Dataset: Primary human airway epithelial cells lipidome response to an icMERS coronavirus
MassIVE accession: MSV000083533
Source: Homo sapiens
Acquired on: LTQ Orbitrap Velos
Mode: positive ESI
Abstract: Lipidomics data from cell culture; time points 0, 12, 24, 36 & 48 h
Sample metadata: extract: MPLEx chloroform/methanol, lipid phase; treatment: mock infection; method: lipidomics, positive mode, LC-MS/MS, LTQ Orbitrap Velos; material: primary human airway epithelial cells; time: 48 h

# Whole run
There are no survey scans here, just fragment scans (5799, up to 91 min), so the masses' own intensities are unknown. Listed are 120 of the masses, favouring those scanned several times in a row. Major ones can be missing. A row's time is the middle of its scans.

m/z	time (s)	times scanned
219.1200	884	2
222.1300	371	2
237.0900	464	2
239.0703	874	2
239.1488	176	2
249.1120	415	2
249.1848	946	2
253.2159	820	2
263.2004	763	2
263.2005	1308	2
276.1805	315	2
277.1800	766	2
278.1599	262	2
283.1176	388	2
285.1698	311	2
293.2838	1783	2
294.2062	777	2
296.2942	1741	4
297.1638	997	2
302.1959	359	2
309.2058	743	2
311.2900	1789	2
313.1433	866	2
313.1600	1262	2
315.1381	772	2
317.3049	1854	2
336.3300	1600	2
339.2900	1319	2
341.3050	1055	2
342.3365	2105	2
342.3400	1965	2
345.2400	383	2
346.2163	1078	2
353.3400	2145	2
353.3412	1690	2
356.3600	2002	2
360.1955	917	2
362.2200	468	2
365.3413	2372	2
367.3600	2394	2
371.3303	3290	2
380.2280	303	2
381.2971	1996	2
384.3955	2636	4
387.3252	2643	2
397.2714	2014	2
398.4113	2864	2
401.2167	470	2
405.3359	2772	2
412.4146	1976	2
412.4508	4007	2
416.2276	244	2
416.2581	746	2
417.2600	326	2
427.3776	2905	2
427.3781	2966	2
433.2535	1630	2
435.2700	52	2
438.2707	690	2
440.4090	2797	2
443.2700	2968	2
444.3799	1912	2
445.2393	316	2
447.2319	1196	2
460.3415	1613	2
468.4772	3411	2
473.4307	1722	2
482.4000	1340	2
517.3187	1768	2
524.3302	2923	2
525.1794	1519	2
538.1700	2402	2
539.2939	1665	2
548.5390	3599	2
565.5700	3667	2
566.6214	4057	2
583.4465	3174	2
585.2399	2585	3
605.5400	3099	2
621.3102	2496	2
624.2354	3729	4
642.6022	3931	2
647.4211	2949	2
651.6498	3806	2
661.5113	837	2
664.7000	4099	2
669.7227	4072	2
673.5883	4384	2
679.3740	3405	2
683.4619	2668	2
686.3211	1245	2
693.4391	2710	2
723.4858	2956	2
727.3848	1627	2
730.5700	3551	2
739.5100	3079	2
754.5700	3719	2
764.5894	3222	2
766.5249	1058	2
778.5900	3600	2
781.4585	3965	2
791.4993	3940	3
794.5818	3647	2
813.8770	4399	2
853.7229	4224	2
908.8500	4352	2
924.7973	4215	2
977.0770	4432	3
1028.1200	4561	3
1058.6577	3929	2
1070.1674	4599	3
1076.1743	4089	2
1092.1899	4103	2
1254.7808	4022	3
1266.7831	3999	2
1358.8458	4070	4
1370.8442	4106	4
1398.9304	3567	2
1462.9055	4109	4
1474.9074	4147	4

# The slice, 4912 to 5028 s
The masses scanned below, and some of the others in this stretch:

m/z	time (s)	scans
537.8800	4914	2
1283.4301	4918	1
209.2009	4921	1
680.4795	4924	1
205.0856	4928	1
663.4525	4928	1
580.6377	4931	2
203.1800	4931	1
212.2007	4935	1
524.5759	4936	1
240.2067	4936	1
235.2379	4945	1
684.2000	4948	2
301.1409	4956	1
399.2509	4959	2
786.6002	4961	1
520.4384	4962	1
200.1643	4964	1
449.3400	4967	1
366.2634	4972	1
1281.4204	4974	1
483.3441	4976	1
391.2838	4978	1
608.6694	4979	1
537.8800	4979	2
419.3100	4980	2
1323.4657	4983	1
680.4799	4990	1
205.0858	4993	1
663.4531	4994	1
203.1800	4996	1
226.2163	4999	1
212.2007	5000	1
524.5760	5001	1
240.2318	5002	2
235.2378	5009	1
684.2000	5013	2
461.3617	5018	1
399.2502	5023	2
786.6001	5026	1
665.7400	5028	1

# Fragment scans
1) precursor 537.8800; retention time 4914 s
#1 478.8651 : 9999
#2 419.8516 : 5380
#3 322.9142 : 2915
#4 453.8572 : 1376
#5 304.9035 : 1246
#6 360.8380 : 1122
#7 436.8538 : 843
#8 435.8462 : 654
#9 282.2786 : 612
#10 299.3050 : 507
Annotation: Reads as inorganic or metal-containing ion. (p = 0.80)

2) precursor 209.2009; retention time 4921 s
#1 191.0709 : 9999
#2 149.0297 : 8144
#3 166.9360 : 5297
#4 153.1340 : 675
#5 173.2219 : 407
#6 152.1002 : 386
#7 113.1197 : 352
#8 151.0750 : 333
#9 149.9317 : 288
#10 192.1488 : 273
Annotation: Ion formula C13H25N2+; adduct and structure open. This scan alone may not settle the call. Much of the strong signal is not assigned to this ion.

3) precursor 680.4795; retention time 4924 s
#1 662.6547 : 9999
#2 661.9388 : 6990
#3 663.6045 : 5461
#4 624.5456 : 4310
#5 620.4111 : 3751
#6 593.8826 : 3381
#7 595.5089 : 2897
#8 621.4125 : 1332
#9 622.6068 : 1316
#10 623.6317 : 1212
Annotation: Best ion formula, uncertain: C42H67NO4P+. Another ion of the same compound would help confirm this.

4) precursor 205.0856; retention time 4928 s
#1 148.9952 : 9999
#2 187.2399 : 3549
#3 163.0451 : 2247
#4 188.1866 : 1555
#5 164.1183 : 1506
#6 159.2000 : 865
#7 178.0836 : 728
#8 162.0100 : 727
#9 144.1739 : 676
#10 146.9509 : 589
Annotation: Best ion formula, uncertain: C12H13O3+. This scan alone may not settle the call. Much of the strong signal is not assigned to this ion.

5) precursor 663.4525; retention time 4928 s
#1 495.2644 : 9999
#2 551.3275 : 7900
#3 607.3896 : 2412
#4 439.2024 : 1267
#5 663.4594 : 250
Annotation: [M+H]+ of C42H63O4P, probably Tris(2,4-di-tert-butylphenyl)phosphate, CC(C)(C)c1ccc(OP(=O)(Oc2ccc(C(C)(C)C)cc2C(C)(C)C)Oc2ccc(C(C)(C)C)cc2C(C)(C)C)c(C(C)(C)C)c1. (p = 0.80).
Annotated peaks: 663.4594 = C42H64O4P+ (precursor); 607.3896 = C38H56O4P+; 551.3275 = C34H48O4P+; 495.2644 = C30H40O4P+; 439.2024 = C26H32O4P+
Chance of each structure for C42H63O4P [M+H]+: Tris(2,4-di-tert-butylphenyl)phosphate, CC(C)(C)c1ccc(OP(=O)(Oc2ccc(C(C)(C)C)cc2C(C)(C)C)Oc2ccc(C(C)(C)C)cc2C(C)(C)C)c(C(C)(C)C)c1 (0.80); tris(3,5-ditert-butylphenyl) phosphate, CC(C)(C)c1cc(OP(=O)(Oc2cc(C(C)(C)C)cc(C(C)(C)C)c2)Oc2cc(C(C)(C)C)cc(C(C)(C)C)c2)cc(C(C)(C)C)c1 (0.04); none of these (0.16)

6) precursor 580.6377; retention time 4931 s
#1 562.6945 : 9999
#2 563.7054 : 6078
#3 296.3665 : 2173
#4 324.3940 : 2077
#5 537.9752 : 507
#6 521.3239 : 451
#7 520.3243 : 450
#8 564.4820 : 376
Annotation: Reads as inorganic or metal-containing ion. (p = 0.80)

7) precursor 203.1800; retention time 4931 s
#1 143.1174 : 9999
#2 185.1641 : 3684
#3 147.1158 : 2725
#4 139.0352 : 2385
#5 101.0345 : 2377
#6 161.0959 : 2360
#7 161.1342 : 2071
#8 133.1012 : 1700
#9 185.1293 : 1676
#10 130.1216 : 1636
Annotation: Precursor loses C3H6 to 161.1342. Small ions: 147.1158 C11H15+, 133.1012 C10H13+.

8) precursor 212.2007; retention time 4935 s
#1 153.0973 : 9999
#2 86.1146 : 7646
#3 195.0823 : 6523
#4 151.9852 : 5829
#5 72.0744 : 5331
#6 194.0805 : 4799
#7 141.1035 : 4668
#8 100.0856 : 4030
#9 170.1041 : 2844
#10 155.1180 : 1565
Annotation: Best ion formula, uncertain: C13H26NO+. Much of the strong signal is not assigned to this ion.

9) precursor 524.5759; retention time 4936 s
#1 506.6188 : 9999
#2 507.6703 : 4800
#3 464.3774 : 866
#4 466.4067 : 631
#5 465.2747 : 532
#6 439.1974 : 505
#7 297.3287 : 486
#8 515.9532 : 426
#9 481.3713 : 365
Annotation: Best ion formula, uncertain: C35H74NO+.

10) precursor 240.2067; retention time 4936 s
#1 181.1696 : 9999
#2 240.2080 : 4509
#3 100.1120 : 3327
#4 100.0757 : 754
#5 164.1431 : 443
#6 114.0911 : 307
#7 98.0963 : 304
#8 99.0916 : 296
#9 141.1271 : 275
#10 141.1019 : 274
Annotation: Best formula C13H25N3O as [M+H]+; not identified further.
Annotated peaks: 240.2080 = C13H26N3O+ (precursor); 181.1696 = C11H21N2+; 164.1431 = C11H18N+; 100.1120 = C6H14N+; 100.0757 = C5H10NO+

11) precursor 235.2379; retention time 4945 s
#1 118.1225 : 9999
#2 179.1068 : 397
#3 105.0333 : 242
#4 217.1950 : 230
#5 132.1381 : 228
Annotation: Ion formula C12H31N2O2+; adduct and structure open. (p = 0.97).
Annotated peaks: 118.1225 = C6H16NO+

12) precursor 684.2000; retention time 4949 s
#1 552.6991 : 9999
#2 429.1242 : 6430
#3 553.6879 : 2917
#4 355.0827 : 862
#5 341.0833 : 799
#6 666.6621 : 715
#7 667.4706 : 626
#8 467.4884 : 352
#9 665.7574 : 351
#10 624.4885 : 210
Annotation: Reads as siloxane background ion. This scan alone may not settle the call. (p = 0.93)

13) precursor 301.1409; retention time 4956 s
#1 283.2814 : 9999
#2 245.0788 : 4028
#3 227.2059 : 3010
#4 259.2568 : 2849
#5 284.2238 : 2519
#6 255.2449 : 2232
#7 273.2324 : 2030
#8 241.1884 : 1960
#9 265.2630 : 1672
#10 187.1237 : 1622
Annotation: Best ion formula, uncertain: C16H22NaO4+. Much of the strong signal is not assigned to this ion.

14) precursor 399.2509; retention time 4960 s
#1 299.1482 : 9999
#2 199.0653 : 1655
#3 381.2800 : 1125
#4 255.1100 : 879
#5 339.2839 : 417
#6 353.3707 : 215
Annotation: Ion formula C18H40O7P+; adduct and structure open. This scan alone may not settle the call. Much of the strong signal is not assigned to this ion.

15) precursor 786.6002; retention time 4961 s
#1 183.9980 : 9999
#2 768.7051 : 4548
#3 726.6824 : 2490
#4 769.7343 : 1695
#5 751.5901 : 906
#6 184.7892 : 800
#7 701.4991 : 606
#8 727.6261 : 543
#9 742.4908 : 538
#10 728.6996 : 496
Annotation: Best ion formula, uncertain: C44H85NO8P+. Much of the strong signal is not assigned to this ion.

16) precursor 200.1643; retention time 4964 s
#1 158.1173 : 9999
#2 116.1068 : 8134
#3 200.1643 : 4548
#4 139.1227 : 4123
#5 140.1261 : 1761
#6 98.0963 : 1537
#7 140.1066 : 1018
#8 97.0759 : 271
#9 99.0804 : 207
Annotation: Ion C11H22NO2+, likely [M+H]+ of C11H21NO2; structure open. (p = 0.74).
Annotated peaks: 200.1643 = C11H22NO2+ (precursor); 158.1173 = C8H16NO2+; 140.1066 = C8H14NO+; 116.1068 = C6H14NO+; 98.0963 = C6H12N+

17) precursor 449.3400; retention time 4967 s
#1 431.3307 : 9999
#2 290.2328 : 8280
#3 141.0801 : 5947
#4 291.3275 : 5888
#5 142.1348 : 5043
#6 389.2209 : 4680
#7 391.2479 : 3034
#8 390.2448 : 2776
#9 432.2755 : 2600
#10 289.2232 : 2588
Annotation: Precursor loses H2O to 431.3307.

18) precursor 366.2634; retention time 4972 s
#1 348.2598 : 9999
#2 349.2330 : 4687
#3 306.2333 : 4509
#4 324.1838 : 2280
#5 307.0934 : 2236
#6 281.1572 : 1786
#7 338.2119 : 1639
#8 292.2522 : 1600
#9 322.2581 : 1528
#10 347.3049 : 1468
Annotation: Best ion formula, uncertain: C21H36NO4+. Much of the strong signal is not assigned to this ion.

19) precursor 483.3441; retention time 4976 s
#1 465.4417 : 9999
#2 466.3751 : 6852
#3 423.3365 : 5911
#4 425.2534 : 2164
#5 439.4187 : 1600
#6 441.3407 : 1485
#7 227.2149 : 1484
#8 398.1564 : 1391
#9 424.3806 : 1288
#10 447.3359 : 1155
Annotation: Best ion formula, uncertain: C29H48NaO4+. Another ion of the same compound would help confirm this.

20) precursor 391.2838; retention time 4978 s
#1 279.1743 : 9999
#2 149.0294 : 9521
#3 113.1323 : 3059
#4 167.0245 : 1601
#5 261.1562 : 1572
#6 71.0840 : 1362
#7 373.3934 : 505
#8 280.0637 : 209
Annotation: Ion formula C24H39O4+; adduct and structure open. Much of the strong signal is not assigned to this ion.

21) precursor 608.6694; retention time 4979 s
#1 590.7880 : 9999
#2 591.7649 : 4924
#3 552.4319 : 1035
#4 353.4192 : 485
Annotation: Reads as inorganic or metal-containing ion. (p = 0.80)

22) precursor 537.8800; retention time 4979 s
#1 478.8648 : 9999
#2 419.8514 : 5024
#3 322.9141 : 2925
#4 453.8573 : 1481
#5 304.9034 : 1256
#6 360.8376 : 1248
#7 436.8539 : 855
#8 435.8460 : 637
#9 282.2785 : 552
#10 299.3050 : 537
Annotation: Reads as inorganic or metal-containing ion. (p = 0.80)

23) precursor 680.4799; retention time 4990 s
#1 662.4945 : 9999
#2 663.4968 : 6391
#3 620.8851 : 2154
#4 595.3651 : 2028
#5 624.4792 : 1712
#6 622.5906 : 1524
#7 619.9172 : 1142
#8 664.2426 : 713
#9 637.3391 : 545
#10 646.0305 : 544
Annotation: Best ion formula, uncertain: C42H67NO4P+. Another ion of the same compound would help confirm this. Much of the strong signal is not assigned to this ion.

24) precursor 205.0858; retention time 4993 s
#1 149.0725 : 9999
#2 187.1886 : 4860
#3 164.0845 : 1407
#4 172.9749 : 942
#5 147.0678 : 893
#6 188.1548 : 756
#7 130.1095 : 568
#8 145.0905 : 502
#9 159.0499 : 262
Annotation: Best ion formula, uncertain: C12H13O3+. This scan alone may not settle the call. Much of the strong signal is not assigned to this ion.

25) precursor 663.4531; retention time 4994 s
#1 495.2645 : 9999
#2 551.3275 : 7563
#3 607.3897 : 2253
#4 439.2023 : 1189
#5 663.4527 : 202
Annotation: [M+H]+ of C42H63O4P, probably Tris(2,4-di-tert-butylphenyl)phosphate, CC(C)(C)c1ccc(OP(=O)(Oc2ccc(C(C)(C)C)cc2C(C)(C)C)Oc2ccc(C(C)(C)C)cc2C(C)(C)C)c(C(C)(C)C)c1. (p = 0.80).
Annotated peaks: 663.4527 = C42H64O4P+ (precursor); 607.3897 = C38H56O4P+; 551.3275 = C34H48O4P+; 495.2645 = C30H40O4P+; 439.2023 = C26H32O4P+
Chance of each structure for C42H63O4P [M+H]+: Tris(2,4-di-tert-butylphenyl)phosphate, CC(C)(C)c1ccc(OP(=O)(Oc2ccc(C(C)(C)C)cc2C(C)(C)C)Oc2ccc(C(C)(C)C)cc2C(C)(C)C)c(C(C)(C)C)c1 (0.80); tris(3,5-ditert-butylphenyl) phosphate, CC(C)(C)c1cc(OP(=O)(Oc2cc(C(C)(C)C)cc(C(C)(C)C)c2)Oc2cc(C(C)(C)C)cc(C(C)(C)C)c2)cc(C(C)(C)C)c1 (0.04); none of these (0.16)

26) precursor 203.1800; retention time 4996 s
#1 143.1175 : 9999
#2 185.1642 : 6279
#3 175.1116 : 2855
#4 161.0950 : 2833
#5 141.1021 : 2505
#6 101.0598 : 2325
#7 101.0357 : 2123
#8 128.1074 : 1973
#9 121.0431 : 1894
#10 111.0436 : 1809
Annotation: Unknown.

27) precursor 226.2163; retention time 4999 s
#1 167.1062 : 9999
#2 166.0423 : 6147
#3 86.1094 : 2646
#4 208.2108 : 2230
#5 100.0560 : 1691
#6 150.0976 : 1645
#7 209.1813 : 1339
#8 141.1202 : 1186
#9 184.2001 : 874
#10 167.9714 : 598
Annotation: Best ion formula, uncertain: C14H28NO+. Much of the strong signal is not assigned to this ion.

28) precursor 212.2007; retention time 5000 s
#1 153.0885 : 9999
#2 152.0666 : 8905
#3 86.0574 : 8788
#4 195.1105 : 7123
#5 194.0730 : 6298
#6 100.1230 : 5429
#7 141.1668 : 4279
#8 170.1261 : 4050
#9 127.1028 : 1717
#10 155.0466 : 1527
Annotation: Best ion formula, uncertain: C13H26NO+. Much of the strong signal is not assigned to this ion.

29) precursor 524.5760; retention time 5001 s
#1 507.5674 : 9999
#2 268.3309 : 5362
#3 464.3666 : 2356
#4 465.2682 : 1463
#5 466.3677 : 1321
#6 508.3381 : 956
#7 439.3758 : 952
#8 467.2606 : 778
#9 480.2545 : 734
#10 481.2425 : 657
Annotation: Best ion formula, uncertain: C35H74NO+.

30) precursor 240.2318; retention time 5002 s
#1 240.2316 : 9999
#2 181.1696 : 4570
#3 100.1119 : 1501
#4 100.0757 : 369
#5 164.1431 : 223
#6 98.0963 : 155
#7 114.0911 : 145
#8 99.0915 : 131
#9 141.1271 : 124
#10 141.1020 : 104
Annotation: Best ion formula, uncertain: C15H30NO+.

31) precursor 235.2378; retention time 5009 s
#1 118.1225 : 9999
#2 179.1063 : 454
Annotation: Ion formula C12H31N2O2+; adduct and structure open. (p = 0.97).
Annotated peaks: 118.1225 = C6H16NO+

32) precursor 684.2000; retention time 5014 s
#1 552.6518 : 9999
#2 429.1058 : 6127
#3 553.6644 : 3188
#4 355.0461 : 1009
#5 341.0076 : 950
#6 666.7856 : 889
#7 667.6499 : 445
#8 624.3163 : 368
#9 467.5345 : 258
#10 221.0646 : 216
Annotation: Reads as siloxane background ion. This scan alone may not settle the call. (p = 0.93)

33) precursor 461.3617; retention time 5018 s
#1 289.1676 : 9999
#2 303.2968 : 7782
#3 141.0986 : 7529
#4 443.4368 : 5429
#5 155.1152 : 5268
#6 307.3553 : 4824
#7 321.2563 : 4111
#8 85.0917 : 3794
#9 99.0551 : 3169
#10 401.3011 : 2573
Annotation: Best ion formula, uncertain: C29H49O4+. This scan alone may not settle the call. Much of the strong signal is not assigned to this ion.

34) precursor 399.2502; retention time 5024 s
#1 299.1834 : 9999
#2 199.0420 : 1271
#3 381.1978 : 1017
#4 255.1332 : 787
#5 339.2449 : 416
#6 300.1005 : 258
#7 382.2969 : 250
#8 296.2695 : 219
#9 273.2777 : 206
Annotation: Ion formula C18H40O7P+; adduct and structure open. This scan alone may not settle the call.

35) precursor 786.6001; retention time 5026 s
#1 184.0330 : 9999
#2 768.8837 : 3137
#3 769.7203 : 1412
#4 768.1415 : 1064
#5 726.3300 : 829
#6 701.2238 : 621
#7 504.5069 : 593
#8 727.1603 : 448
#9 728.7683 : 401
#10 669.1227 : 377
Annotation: Best ion formula, uncertain: C44H85NO8P+.

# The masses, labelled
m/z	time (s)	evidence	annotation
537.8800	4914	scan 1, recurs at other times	probably an inorganic or metal-containing ion (perhaps background, or a peak's tail)
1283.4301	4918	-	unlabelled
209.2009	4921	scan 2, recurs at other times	probably C13H25N2+ (the spectrum may be mixed) (perhaps background, or a peak's tail)
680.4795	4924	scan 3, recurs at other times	tentatively C42H67NO4P+ (perhaps background, or a peak's tail)
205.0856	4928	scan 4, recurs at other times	tentatively C12H13O3+ (the spectrum may be mixed) (perhaps background, or a peak's tail)
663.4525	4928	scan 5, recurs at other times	likely Tris(2,4-di-tert-butylphenyl)phosphate, C42H63O4P [M+H]+, usually a lab contaminant (perhaps background, or a peak's tail)
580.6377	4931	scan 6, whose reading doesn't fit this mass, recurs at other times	unlabelled (perhaps background, or a peak's tail)
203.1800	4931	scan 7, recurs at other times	unlabelled (perhaps background, or a peak's tail)
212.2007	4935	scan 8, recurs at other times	tentatively C13H26NO+ (the spectrum may be mixed) (perhaps background, or a peak's tail)
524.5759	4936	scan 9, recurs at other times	tentatively C35H74NO+ (perhaps background, or a peak's tail)
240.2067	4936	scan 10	probably C13H25N3O [M+H]+
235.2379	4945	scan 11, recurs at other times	C12H31N2O2+ (perhaps background, or a peak's tail)
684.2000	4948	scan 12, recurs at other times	probably a siloxane background ion (perhaps background, or a peak's tail)
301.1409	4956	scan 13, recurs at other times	tentatively C16H22NaO4+ (the spectrum may be mixed) (perhaps background, or a peak's tail)
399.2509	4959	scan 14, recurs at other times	probably C18H40O7P+ (the spectrum may be mixed) (perhaps background, or a peak's tail)
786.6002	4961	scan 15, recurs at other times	tentatively C44H85NO8P+ (the spectrum may be mixed) (perhaps background, or a peak's tail)
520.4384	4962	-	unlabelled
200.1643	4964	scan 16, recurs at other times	probably C11H21NO2 [M+H]+ (perhaps background, or a peak's tail)
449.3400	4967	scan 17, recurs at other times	unlabelled (perhaps background, or a peak's tail)
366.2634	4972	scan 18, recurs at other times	tentatively C21H36NO4+ (the spectrum may be mixed) (perhaps background, or a peak's tail)
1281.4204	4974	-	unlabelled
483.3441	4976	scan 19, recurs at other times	tentatively C29H48NaO4+ (perhaps background, or a peak's tail)
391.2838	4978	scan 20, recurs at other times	probably C24H39O4+ (the spectrum may be mixed) (perhaps background, or a peak's tail)
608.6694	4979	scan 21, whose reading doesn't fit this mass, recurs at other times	unlabelled (perhaps background, or a peak's tail)
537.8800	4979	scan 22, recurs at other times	probably an inorganic or metal-containing ion (perhaps background, or a peak's tail)
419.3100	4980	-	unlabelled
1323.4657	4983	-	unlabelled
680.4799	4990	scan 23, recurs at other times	tentatively C42H67NO4P+ (the spectrum may be mixed) (perhaps background, or a peak's tail)
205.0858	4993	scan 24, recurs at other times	tentatively C12H13O3+ (the spectrum may be mixed) (perhaps background, or a peak's tail)
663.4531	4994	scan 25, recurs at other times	likely Tris(2,4-di-tert-butylphenyl)phosphate, C42H63O4P [M+H]+, usually a lab contaminant (perhaps background, or a peak's tail)
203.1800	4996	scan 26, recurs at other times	unlabelled (perhaps background, or a peak's tail)
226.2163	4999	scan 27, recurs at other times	tentatively C14H28NO+ (the spectrum may be mixed) (perhaps background, or a peak's tail)
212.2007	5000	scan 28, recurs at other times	tentatively C13H26NO+ (the spectrum may be mixed) (perhaps background, or a peak's tail)
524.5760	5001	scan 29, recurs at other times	tentatively C35H74NO+ (perhaps background, or a peak's tail)
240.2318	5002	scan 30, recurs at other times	tentatively C15H30NO+ (perhaps background, or a peak's tail)
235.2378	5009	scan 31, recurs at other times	C12H31N2O2+ (perhaps background, or a peak's tail)
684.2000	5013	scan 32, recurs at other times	probably a siloxane background ion (perhaps background, or a peak's tail)
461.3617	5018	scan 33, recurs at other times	tentatively C29H49O4+ (the spectrum may be mixed) (perhaps background, or a peak's tail)
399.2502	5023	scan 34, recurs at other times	probably C18H40O7P+ (perhaps background, or a peak's tail)
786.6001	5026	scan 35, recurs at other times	tentatively C44H85NO8P+ (perhaps background, or a peak's tail)
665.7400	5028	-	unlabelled